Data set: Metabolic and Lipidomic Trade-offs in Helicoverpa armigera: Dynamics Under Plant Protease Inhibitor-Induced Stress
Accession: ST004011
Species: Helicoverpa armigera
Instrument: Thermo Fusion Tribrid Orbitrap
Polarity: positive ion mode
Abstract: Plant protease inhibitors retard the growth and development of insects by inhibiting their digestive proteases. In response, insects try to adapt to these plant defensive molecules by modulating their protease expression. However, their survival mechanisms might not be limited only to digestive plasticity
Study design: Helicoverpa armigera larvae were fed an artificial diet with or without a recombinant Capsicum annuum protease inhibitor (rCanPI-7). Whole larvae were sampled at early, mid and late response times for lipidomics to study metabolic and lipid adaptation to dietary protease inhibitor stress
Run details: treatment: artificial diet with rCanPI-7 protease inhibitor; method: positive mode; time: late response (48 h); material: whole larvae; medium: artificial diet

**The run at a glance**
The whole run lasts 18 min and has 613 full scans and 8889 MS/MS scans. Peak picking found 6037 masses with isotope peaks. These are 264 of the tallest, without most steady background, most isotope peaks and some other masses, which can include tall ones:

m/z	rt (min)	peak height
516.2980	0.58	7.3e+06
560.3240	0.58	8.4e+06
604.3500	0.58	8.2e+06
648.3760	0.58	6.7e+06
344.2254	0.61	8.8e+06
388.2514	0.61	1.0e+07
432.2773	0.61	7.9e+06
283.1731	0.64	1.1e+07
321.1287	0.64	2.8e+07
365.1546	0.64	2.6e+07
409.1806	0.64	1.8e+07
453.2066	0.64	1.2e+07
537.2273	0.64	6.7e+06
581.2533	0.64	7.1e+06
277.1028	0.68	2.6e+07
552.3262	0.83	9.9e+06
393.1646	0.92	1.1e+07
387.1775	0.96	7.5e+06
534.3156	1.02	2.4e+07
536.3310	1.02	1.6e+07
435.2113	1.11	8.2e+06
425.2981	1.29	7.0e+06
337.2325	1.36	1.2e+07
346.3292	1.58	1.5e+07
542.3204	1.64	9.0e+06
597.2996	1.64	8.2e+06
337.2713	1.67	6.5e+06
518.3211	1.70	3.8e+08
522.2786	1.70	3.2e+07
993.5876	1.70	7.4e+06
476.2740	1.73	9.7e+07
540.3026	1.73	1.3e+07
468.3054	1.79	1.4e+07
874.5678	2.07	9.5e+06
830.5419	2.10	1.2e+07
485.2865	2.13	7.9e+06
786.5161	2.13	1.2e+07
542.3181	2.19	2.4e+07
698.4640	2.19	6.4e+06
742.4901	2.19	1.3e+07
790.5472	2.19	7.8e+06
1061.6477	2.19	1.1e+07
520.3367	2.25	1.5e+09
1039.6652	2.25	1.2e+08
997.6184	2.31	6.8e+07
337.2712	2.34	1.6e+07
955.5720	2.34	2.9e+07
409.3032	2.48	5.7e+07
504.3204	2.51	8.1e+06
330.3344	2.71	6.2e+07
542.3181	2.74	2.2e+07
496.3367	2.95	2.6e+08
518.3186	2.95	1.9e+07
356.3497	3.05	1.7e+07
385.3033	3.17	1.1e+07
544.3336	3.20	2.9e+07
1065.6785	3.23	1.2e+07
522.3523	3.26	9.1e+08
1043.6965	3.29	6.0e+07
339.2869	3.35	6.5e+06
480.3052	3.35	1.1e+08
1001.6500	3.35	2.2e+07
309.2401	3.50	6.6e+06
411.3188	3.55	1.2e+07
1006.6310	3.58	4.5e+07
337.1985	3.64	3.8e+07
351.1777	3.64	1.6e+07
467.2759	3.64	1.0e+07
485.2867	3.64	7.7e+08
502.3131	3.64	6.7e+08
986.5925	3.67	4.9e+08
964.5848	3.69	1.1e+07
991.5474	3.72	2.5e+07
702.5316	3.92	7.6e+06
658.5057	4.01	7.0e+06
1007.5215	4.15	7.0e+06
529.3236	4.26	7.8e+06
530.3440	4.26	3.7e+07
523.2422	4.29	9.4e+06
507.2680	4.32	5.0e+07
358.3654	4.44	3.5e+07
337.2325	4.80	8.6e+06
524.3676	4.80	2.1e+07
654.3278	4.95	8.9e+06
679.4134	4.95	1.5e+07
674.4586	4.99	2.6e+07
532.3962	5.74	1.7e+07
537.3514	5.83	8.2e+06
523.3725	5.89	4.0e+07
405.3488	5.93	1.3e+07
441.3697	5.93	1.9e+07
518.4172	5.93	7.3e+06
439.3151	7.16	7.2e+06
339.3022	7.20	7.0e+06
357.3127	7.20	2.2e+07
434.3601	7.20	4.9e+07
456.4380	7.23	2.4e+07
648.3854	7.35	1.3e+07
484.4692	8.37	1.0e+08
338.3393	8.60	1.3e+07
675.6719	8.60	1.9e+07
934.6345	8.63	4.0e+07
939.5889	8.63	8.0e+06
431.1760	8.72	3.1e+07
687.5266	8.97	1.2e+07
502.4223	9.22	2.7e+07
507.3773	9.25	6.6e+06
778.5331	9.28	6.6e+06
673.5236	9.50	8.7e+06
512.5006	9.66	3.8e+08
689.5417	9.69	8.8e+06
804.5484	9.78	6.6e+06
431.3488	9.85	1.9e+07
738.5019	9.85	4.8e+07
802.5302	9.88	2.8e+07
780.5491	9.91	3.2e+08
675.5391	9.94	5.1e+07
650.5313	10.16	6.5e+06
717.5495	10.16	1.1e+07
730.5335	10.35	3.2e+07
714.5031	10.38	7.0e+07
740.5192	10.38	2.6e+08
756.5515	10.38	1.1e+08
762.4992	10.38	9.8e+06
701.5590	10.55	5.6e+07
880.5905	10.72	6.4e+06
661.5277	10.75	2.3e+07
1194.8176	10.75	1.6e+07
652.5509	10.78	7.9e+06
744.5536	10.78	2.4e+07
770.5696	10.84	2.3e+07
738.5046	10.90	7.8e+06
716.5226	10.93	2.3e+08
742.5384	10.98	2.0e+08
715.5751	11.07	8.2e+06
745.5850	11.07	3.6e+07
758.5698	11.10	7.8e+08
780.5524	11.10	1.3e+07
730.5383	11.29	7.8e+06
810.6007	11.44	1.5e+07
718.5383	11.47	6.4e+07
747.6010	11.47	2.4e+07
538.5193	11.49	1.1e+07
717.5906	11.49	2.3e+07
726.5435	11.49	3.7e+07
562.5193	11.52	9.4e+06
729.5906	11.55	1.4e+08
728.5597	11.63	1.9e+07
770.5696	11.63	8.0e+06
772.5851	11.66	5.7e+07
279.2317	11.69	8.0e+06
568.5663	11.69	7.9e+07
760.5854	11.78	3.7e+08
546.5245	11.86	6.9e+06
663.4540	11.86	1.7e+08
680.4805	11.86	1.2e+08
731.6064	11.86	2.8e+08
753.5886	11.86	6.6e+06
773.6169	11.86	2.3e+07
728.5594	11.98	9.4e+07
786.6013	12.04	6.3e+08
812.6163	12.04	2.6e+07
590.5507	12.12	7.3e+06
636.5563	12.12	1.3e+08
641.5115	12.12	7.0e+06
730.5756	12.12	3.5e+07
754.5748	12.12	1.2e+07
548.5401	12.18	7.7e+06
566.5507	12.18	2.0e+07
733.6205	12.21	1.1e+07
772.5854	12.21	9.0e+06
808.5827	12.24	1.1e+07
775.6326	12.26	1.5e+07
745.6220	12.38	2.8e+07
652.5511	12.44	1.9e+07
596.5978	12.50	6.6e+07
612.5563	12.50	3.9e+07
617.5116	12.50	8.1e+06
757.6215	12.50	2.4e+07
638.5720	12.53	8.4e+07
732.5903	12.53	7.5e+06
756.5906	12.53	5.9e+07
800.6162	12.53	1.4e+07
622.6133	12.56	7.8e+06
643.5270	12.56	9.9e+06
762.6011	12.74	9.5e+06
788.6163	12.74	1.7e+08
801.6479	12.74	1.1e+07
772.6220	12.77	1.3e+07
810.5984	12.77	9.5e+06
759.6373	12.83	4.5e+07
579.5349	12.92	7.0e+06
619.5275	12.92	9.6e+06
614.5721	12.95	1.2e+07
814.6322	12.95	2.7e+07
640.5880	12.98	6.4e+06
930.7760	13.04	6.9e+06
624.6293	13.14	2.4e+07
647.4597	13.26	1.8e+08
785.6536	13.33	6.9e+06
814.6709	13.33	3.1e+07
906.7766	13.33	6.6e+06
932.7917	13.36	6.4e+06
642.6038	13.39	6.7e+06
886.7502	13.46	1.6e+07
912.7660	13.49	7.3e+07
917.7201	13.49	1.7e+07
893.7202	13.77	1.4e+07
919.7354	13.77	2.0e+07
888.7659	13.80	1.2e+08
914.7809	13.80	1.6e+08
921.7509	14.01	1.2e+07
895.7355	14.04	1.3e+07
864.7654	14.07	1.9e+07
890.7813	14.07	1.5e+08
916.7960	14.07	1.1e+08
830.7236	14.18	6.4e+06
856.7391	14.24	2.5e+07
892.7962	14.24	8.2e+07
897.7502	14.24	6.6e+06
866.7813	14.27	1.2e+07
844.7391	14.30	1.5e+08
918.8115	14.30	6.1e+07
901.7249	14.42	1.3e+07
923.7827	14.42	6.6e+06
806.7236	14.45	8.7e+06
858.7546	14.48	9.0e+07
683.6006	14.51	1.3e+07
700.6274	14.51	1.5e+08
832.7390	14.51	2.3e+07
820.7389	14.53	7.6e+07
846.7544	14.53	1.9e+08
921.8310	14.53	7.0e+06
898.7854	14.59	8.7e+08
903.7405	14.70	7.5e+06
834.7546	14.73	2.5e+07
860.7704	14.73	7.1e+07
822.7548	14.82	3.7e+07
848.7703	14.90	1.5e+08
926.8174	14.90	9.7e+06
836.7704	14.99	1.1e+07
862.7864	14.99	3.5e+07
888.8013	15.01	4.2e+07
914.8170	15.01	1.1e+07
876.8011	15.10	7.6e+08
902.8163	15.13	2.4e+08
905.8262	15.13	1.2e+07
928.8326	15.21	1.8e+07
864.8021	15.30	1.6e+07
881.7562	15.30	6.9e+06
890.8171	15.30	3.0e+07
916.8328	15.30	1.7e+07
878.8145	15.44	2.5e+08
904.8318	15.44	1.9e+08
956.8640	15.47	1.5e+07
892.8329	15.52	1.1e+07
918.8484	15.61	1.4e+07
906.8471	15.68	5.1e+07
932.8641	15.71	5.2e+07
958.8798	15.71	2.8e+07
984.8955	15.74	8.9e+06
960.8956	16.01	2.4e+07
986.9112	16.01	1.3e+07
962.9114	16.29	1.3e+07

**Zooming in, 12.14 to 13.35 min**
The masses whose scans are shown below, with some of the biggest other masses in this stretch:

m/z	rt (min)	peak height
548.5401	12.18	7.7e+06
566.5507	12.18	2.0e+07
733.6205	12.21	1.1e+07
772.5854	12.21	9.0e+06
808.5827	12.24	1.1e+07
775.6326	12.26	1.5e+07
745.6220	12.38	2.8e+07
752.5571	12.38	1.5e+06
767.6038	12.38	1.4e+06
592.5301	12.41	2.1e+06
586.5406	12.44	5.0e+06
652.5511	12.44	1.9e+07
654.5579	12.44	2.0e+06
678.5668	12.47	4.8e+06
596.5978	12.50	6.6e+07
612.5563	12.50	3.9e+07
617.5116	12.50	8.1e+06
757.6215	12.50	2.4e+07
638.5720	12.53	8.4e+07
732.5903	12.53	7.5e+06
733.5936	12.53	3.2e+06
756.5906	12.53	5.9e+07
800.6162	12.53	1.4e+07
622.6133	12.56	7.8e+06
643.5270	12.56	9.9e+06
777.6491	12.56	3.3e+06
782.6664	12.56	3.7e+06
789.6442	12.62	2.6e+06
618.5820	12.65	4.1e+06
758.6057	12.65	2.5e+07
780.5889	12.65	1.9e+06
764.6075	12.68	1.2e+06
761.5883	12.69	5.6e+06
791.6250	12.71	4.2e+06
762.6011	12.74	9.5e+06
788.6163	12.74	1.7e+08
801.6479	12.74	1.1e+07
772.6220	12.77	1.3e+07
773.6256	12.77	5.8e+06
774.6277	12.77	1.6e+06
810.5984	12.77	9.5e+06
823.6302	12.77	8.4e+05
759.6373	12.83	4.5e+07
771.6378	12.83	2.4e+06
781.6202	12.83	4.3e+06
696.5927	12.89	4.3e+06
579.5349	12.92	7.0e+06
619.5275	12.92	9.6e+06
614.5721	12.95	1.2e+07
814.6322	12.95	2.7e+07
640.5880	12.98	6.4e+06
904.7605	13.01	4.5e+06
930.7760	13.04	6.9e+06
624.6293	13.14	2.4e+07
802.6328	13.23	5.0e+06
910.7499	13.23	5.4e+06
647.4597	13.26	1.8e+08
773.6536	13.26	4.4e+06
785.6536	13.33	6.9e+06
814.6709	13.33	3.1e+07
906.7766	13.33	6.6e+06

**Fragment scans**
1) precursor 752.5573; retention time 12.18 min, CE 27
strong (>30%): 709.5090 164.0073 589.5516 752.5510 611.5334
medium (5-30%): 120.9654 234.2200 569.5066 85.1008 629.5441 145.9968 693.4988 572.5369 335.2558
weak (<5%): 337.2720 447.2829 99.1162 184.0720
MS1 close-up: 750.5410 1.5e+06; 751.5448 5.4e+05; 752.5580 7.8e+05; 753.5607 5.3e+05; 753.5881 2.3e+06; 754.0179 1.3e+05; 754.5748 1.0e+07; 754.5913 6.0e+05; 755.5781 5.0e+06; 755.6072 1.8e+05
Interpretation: C41H80NNaO7P+; most likely C41H80NO7P as [M+Na]+. No structure assigned. Class: Glycerophospholipids.
Fragment ions: 85.1008 = C6H13+ | 145.9968 = C2H6NNaO3P+ | 164.0073 = C2H8NNaO4P+ | 234.2200 = C16H28N+ | 611.5334 = C39H72NaO3+ | 629.5441 = C39H74NaO4+ | 709.5090 = C39H75NaO7P+ (loss of C2H5N) | 752.5510 = precursor

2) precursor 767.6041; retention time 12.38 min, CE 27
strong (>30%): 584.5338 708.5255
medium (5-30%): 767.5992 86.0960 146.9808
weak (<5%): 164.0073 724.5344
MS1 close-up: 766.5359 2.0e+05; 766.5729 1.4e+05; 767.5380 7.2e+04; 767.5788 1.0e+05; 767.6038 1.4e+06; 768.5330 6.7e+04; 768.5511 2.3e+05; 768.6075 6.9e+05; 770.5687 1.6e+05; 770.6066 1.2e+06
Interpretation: C42H85N2NaO6P+; most likely C42H85N2O6P as [M+Na]+. No structure assigned. A better scan would help confirm this.
Fragment ions: 86.0960 = C5H12N+ | 146.9808 = C2H5NaO4P+ | 708.5255 = C39H76NNaO6P+ (loss of C3H9N) | 767.5992 = precursor

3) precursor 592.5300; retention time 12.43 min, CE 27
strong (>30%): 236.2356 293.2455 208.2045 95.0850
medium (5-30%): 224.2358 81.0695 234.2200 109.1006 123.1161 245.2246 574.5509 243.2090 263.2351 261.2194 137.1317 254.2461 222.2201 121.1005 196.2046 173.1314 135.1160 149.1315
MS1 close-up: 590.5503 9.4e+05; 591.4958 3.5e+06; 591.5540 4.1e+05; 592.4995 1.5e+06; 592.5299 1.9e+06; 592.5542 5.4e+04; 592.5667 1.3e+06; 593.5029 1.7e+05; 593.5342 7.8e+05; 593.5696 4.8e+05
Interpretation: Best ion formula, uncertain: C37H70NO4+. The spectrum may be mixed.
Fragment ions: 81.0695 = C6H9+ | 95.0850 = C7H11+ | 109.1006 = C8H13+ | 121.1005 = C9H13+ | 123.1161 = C9H15+ | 135.1160 = C10H15+ | 137.1317 = C10H17+ | 149.1315 = C11H17+ | 173.1314 = C13H17+ | 196.2046 = C13H26N+ | 208.2045 = C14H26N+ | 222.2201 = C15H28N+ | 224.2358 = C15H30N+ | 234.2200 = C16H28N+ | 236.2356 = C16H30N+ | 243.2090 = C18H27+ | 245.2246 = C18H29+ | 254.2461 = C16H32NO+ | 261.2194 = C18H29O+ | 263.2351 = C18H31O+ | 293.2455 = C19H33O2+

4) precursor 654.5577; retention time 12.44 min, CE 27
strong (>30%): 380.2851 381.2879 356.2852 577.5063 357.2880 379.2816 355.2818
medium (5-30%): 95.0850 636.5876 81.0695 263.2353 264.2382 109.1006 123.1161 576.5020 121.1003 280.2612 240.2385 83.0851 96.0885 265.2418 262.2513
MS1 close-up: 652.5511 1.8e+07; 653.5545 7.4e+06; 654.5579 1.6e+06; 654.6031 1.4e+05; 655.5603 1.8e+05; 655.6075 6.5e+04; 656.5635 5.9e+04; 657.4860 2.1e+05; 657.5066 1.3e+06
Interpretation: Ion formula C39H74NO6+; adduct and structure open. The selected precursor is its M+2 isotope peak.

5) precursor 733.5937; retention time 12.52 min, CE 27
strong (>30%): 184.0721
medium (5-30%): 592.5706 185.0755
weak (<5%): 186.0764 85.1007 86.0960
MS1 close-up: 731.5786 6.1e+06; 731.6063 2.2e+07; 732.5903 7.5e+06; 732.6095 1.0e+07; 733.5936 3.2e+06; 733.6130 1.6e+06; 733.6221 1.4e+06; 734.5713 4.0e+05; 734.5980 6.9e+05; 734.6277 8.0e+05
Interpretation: Ion formula C41H83NO7P+; adduct and structure open. Class: Glycerophospholipids. The selected precursor is its M+1 isotope peak.

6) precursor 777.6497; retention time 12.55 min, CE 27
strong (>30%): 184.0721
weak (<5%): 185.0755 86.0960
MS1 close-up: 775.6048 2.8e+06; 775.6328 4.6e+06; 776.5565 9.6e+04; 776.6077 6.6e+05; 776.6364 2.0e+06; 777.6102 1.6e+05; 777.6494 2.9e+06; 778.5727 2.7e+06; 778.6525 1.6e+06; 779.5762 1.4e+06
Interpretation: Likely the lipid PC O-35:1 (C43H86NO7P, [M+NH4]+).
Fragment ions: 184.0721 = C5H15NO4P+

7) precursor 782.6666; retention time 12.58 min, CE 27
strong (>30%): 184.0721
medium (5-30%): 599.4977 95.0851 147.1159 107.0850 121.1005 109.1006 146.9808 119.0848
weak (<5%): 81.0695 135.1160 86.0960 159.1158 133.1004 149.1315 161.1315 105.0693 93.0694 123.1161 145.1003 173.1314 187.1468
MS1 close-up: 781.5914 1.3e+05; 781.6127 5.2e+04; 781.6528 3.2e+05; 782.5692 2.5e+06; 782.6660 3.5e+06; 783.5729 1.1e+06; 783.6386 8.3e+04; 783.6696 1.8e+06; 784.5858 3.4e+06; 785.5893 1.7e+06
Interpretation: Fragments with one fitting formula: 147.1159 C11H15+, 121.1005 C9H13+, 119.0848 C9H11+, 109.1006 C8H13+, 107.0850 C8H11+, 95.0851 C7H11+.

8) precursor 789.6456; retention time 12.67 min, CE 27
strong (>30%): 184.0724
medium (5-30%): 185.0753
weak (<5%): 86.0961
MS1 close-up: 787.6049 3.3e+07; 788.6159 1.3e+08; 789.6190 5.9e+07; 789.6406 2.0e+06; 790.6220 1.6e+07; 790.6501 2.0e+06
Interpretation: Best ion formula, uncertain: C44H90N2O7P+. The spectrum may be mixed.
Fragment ions: 184.0724 = C5H15NO4P+

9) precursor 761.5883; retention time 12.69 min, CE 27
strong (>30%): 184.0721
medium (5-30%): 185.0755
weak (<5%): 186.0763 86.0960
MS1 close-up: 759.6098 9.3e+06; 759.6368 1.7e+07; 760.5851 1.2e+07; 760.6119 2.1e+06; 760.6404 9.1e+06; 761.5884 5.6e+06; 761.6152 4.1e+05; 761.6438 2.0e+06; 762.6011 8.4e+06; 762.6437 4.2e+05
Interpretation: Likely the lipid PC 34:1 (C42H82NO8P, [M+H]+). The selected precursor is its M+1 isotope peak.

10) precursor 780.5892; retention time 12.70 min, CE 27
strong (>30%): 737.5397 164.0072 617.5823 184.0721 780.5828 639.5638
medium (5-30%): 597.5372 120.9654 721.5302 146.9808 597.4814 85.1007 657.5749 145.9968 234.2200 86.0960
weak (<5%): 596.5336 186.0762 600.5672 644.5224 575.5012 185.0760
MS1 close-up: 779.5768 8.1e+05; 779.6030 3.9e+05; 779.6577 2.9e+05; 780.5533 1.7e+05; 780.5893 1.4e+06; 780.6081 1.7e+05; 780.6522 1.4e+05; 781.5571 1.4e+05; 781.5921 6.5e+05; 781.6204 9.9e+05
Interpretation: Best ion formula, uncertain: C45H83NO7P+.
Fragment ions: 85.1007 = C6H13+ | 86.0960 = C5H12N+ | 184.0721 = C5H15NO4P+ | 234.2200 = C16H28N+ | 617.5823 = C41H77O3+ | 639.5638 = C43H75O3+ | 657.5749 = C43H77O4+ | 737.5397 = C43H78O7P+ (loss of C2H5N) | 780.5828 = precursor

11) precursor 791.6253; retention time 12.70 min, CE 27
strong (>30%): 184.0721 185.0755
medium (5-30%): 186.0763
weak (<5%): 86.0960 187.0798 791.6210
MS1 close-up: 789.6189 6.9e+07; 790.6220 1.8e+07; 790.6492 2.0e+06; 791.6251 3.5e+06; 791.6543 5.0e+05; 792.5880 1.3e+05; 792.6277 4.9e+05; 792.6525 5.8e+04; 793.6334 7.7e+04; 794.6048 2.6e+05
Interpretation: Best ion formula, uncertain: C43H88N2O8P+. This ion alone may not settle the call.
Fragment ions: 184.0721 = C5H15NO4P+ | 791.6210 = precursor

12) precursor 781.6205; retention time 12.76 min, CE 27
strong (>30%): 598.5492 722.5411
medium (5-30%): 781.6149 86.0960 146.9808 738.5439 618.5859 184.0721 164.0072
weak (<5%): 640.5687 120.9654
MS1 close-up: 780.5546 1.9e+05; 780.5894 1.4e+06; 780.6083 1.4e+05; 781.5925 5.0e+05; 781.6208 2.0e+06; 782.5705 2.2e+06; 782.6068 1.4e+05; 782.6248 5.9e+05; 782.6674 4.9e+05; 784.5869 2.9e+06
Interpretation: C43H87N2NaO6P+; most likely C43H87N2O6P as [M+Na]+. No structure assigned. Class: Sphingolipids.
Fragment ions: 86.0960 = C5H12N+ | 146.9808 = C2H5NaO4P+ | 164.0072 = C2H8NNaO4P+ | 722.5411 = C40H78NNaO6P+ (loss of C3H9N) | 781.6149 = precursor

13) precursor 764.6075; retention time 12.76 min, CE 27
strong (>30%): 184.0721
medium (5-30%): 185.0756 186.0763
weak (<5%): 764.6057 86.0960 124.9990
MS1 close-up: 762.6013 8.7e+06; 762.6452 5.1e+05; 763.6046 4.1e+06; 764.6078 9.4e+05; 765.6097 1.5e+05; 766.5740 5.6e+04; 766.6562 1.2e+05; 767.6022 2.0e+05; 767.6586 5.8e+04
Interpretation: Lipid PC 34:0 (C42H84NO8P, [M+H]+); chains and positions are not fixed. The selected precursor is its M+2 isotope peak.

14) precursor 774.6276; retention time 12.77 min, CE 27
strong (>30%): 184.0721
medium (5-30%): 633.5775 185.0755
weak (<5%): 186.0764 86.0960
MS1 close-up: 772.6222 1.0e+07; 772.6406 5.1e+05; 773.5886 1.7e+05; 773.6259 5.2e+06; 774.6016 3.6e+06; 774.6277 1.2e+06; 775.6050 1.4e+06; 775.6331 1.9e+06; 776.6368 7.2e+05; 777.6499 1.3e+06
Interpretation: Likely the lipid PC O-36:2 (C44H86NO7P, [M+H]+). The selected precursor is its M+2 isotope peak. The spectrum may be mixed.

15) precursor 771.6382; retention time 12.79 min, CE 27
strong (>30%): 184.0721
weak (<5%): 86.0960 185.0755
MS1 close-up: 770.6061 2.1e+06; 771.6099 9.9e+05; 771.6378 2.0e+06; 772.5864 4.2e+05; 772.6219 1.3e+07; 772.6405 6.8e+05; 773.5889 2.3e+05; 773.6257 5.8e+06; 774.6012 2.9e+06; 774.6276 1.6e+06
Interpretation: Fragments are those of a sphingomyelin. Mass fits SM 39:2;O2, C44H87N2O6P, as [M+H]+.
Fragment ions: 184.0721 = C5H15NO4P+

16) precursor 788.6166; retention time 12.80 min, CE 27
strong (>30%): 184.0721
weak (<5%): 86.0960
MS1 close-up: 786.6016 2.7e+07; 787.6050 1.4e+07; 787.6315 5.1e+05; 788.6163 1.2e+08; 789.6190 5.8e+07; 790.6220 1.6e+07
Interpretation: C44H87NO8P+; most likely C44H86NO8P as [M+H]+. No structure assigned. Class: Glycerophospholipids.
Fragment ions: 184.0721 = C5H15NO4P+

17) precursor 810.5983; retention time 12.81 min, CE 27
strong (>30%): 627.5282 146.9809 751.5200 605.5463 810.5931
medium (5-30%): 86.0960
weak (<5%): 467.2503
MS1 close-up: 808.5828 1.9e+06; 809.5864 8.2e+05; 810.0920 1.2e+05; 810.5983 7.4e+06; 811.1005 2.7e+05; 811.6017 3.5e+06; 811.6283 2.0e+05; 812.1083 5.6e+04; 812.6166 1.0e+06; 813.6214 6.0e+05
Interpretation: Comes out with scan 16, and together they fit one molecule, C44H86NO8P, as [M+H]+ there and [M+Na]+ here. The ion is then C44H86NNaO8P+.
Fragment ions: 86.0960 = C5H12N+ | 146.9809 = C2H5NaO4P+ | 467.2503 = C23H41NaO6P+ | 751.5200 = C41H77NaO8P+ (loss of C3H9N) | 810.5931 = precursor

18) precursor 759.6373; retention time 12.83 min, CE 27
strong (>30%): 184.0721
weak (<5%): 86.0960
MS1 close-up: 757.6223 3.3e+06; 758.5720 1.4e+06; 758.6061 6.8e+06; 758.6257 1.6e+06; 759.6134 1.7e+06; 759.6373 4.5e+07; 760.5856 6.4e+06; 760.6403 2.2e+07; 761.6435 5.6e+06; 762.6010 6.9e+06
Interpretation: Elutes with scan 12, and the two masses fit one molecule, C43H87N2O6P, as [M+Na]+ there and [M+H]+ here. So this ion is probably C43H88N2O6P+.
Fragment ions: 184.0721 = C5H15NO4P+

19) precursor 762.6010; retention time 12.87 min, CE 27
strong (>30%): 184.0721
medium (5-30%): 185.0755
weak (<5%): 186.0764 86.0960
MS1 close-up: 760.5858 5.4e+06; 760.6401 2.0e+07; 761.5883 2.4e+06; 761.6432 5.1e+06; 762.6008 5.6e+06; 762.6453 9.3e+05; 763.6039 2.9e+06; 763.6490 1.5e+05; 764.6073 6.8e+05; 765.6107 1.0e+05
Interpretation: PC 34:0, C42H84NO8P, [M+H]+; phosphatidylcholine by its class-specific fragments.
Fragment ions: 184.0721 = C5H15NO4P+

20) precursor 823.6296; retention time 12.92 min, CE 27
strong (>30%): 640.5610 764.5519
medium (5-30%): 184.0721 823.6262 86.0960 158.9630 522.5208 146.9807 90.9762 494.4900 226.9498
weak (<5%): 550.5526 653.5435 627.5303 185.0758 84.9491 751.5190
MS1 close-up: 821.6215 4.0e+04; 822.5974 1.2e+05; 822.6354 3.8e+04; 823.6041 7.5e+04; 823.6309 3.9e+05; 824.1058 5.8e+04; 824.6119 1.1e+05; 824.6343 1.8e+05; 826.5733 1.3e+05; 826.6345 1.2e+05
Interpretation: Tentatively the lipid SM 40:2;O3 (C45H89N2O7P, [M+Na]+).
Fragment ions: 86.0960 = C5H12N+ | 146.9807 = C2H5NaO4P+ | 494.4900 = C32H64NO2+ | 522.5208 = C34H68NO2+ | 550.5526 = C36H72NO2+ | 764.5519 = C42H80NNaO7P+ (loss of C3H9N) | 823.6262 = precursor

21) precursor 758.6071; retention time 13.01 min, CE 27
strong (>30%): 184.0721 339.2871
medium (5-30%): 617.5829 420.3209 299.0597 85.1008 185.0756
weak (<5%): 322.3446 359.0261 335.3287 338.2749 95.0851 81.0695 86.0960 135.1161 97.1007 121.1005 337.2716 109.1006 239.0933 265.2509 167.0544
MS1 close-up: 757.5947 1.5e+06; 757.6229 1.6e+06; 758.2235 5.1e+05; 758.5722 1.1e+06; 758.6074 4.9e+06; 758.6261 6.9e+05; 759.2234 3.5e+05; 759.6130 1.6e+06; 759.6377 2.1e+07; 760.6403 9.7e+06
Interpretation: Ion formula C43H85NO7P+; adduct and structure open. Class: Glycerophospholipids.
Fragment ions: 85.1008 = C6H13+ | 184.0721 = C5H15NO4P+ | 322.3446 = C22H44N+ | 335.3287 = C23H43O+ | 339.2871 = C21H39O3+ | 420.3209 = C22H47NO4P+ | 617.5829 = C41H77O3+

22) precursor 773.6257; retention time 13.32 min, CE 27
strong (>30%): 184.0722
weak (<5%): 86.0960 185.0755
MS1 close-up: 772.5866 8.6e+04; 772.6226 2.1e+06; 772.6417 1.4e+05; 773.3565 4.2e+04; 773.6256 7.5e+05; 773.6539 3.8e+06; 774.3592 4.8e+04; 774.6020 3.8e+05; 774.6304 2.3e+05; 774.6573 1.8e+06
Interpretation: Likely the lipid PC O-36:2 (C44H86NO7P, [M+H]+). The selected precursor is its M+1 isotope peak. The spectrum may be mixed.

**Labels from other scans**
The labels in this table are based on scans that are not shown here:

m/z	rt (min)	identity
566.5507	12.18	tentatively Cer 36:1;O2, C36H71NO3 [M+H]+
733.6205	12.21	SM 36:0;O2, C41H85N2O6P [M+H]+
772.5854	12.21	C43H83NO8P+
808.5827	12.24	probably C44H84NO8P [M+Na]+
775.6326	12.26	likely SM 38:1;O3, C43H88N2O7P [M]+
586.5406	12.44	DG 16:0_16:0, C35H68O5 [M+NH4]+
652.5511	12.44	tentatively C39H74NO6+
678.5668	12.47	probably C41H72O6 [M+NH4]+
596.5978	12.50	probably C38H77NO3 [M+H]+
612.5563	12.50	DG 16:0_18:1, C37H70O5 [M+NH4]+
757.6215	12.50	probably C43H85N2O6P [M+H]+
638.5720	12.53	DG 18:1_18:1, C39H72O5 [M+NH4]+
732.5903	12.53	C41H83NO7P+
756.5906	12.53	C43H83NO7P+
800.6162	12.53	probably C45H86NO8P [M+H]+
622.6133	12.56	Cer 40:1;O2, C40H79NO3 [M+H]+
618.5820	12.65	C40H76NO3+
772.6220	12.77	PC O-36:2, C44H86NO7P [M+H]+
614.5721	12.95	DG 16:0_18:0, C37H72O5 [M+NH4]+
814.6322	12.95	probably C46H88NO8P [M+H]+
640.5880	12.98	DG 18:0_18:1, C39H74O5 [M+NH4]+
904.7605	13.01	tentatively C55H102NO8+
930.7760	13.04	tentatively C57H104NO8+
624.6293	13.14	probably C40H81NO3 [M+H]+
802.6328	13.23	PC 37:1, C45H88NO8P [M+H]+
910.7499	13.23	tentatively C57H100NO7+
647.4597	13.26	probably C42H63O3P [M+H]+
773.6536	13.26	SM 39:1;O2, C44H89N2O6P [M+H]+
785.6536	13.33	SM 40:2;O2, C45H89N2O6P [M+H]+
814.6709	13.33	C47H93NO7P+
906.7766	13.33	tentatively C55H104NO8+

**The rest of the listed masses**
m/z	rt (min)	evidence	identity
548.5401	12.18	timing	probably [M+H-H2O]+ of the molecule that gives 566.5507 (tentatively Cer 36:1;O2)
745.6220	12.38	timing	probably [M+H]+ of the molecule that gives 767.6038 (C42H85N2O6P)
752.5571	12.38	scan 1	probably C41H80NO7P [M+Na]+
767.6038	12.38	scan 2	probably C42H85N2O6P [M+Na]+
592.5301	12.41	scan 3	tentatively C37H70NO4+ (the spectrum may be mixed)
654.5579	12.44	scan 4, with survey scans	probably an isotope peak of 652.5511
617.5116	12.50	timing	probably [M+Na]+ of the molecule that gives 612.5563 (DG 16:0_18:1)
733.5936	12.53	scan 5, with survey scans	probably an isotope peak of 732.5903
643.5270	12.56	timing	probably [M+Na]+ of the molecule that gives 638.5720 (DG 18:1_18:1)
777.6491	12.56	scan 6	likely PC O-35:1, C43H86NO7P [M+NH4]+
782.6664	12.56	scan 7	unknown
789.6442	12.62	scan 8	tentatively C44H90N2O7P+ (the spectrum may be mixed)
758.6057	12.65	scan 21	C43H85NO7P+
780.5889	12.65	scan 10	tentatively C45H83NO7P+
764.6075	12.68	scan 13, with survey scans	probably an isotope peak of 762.6011
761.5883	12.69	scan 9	perhaps an isotope peak of C42H83NO8P+
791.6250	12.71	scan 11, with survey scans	probably an isotope peak of 788.6163, and not the ion that its scan alone suggests
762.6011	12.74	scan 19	PC 34:0, C42H84NO8P [M+H]+
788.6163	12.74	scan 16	probably C44H86NO8P [M+H]+
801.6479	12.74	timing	probably [M+H]+ of the molecule that gives 823.6302 (tentatively SM 40:2;O3)
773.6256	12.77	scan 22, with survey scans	probably an isotope peak of 772.6220
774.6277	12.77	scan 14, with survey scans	probably an isotope peak of 772.6220
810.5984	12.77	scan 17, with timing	probably [M+Na]+ of the molecule that gives 788.6163 (C44H86NO8P)
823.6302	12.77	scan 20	tentatively SM 40:2;O3, C45H89N2O7P [M+Na]+
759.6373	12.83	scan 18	probably C43H87N2O6P [M+H]+
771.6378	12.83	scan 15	SM 39:2;O2, C44H87N2O6P [M+H]+
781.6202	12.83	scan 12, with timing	probably [M+Na]+ of the molecule that gives 759.6373 (C43H87N2O6P)
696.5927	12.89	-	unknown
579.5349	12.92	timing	probably [M+H-H2O]+ of the molecule that gives 614.5721 (DG 16:0_18:0)
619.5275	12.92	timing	probably [M+Na]+ of the molecule that gives 614.5721 (DG 16:0_18:0)

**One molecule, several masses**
- At 12.18 min, 2 masses probably come from one molecule, tentatively Cer 36:1;O2 (C36H71NO3): 566.5507 [M+H]+ and 548.5401 [M+H-H2O]+.
- At 12.38 min, 2 masses probably come from one molecule, C42H85N2O6P: 767.6038 [M+Na]+ and 745.6220 [M+H]+.
- At 12.50 min, 2 masses probably come from one molecule, DG 16:0_18:1 (C37H70O5): 612.5563 [M+NH4]+ and 617.5116 [M+Na]+.
- At 12.53 min, 2 masses probably come from one molecule, DG 18:1_18:1 (C39H72O5): 638.5720 [M+NH4]+ and 643.5270 [M+Na]+.
- At 12.74 min, 2 masses probably come from one molecule, C44H86NO8P: 788.6163 [M+H]+ and 810.5984 [M+Na]+.
- At 12.77 min, 2 masses probably come from one molecule, tentatively SM 40:2;O3 (C45H89N2O7P): 823.6302 [M+Na]+ and 801.6479 [M+H]+.
- At 12.83 min, 2 masses probably come from one molecule, C43H87N2O6P: 759.6373 [M+H]+ and 781.6202 [M+Na]+.
- At 12.95 min, 3 masses probably come from one molecule, DG 16:0_18:0 (C37H72O5): 614.5721 [M+NH4]+, 619.5275 [M+Na]+ and 579.5349 [M+H-H2O]+.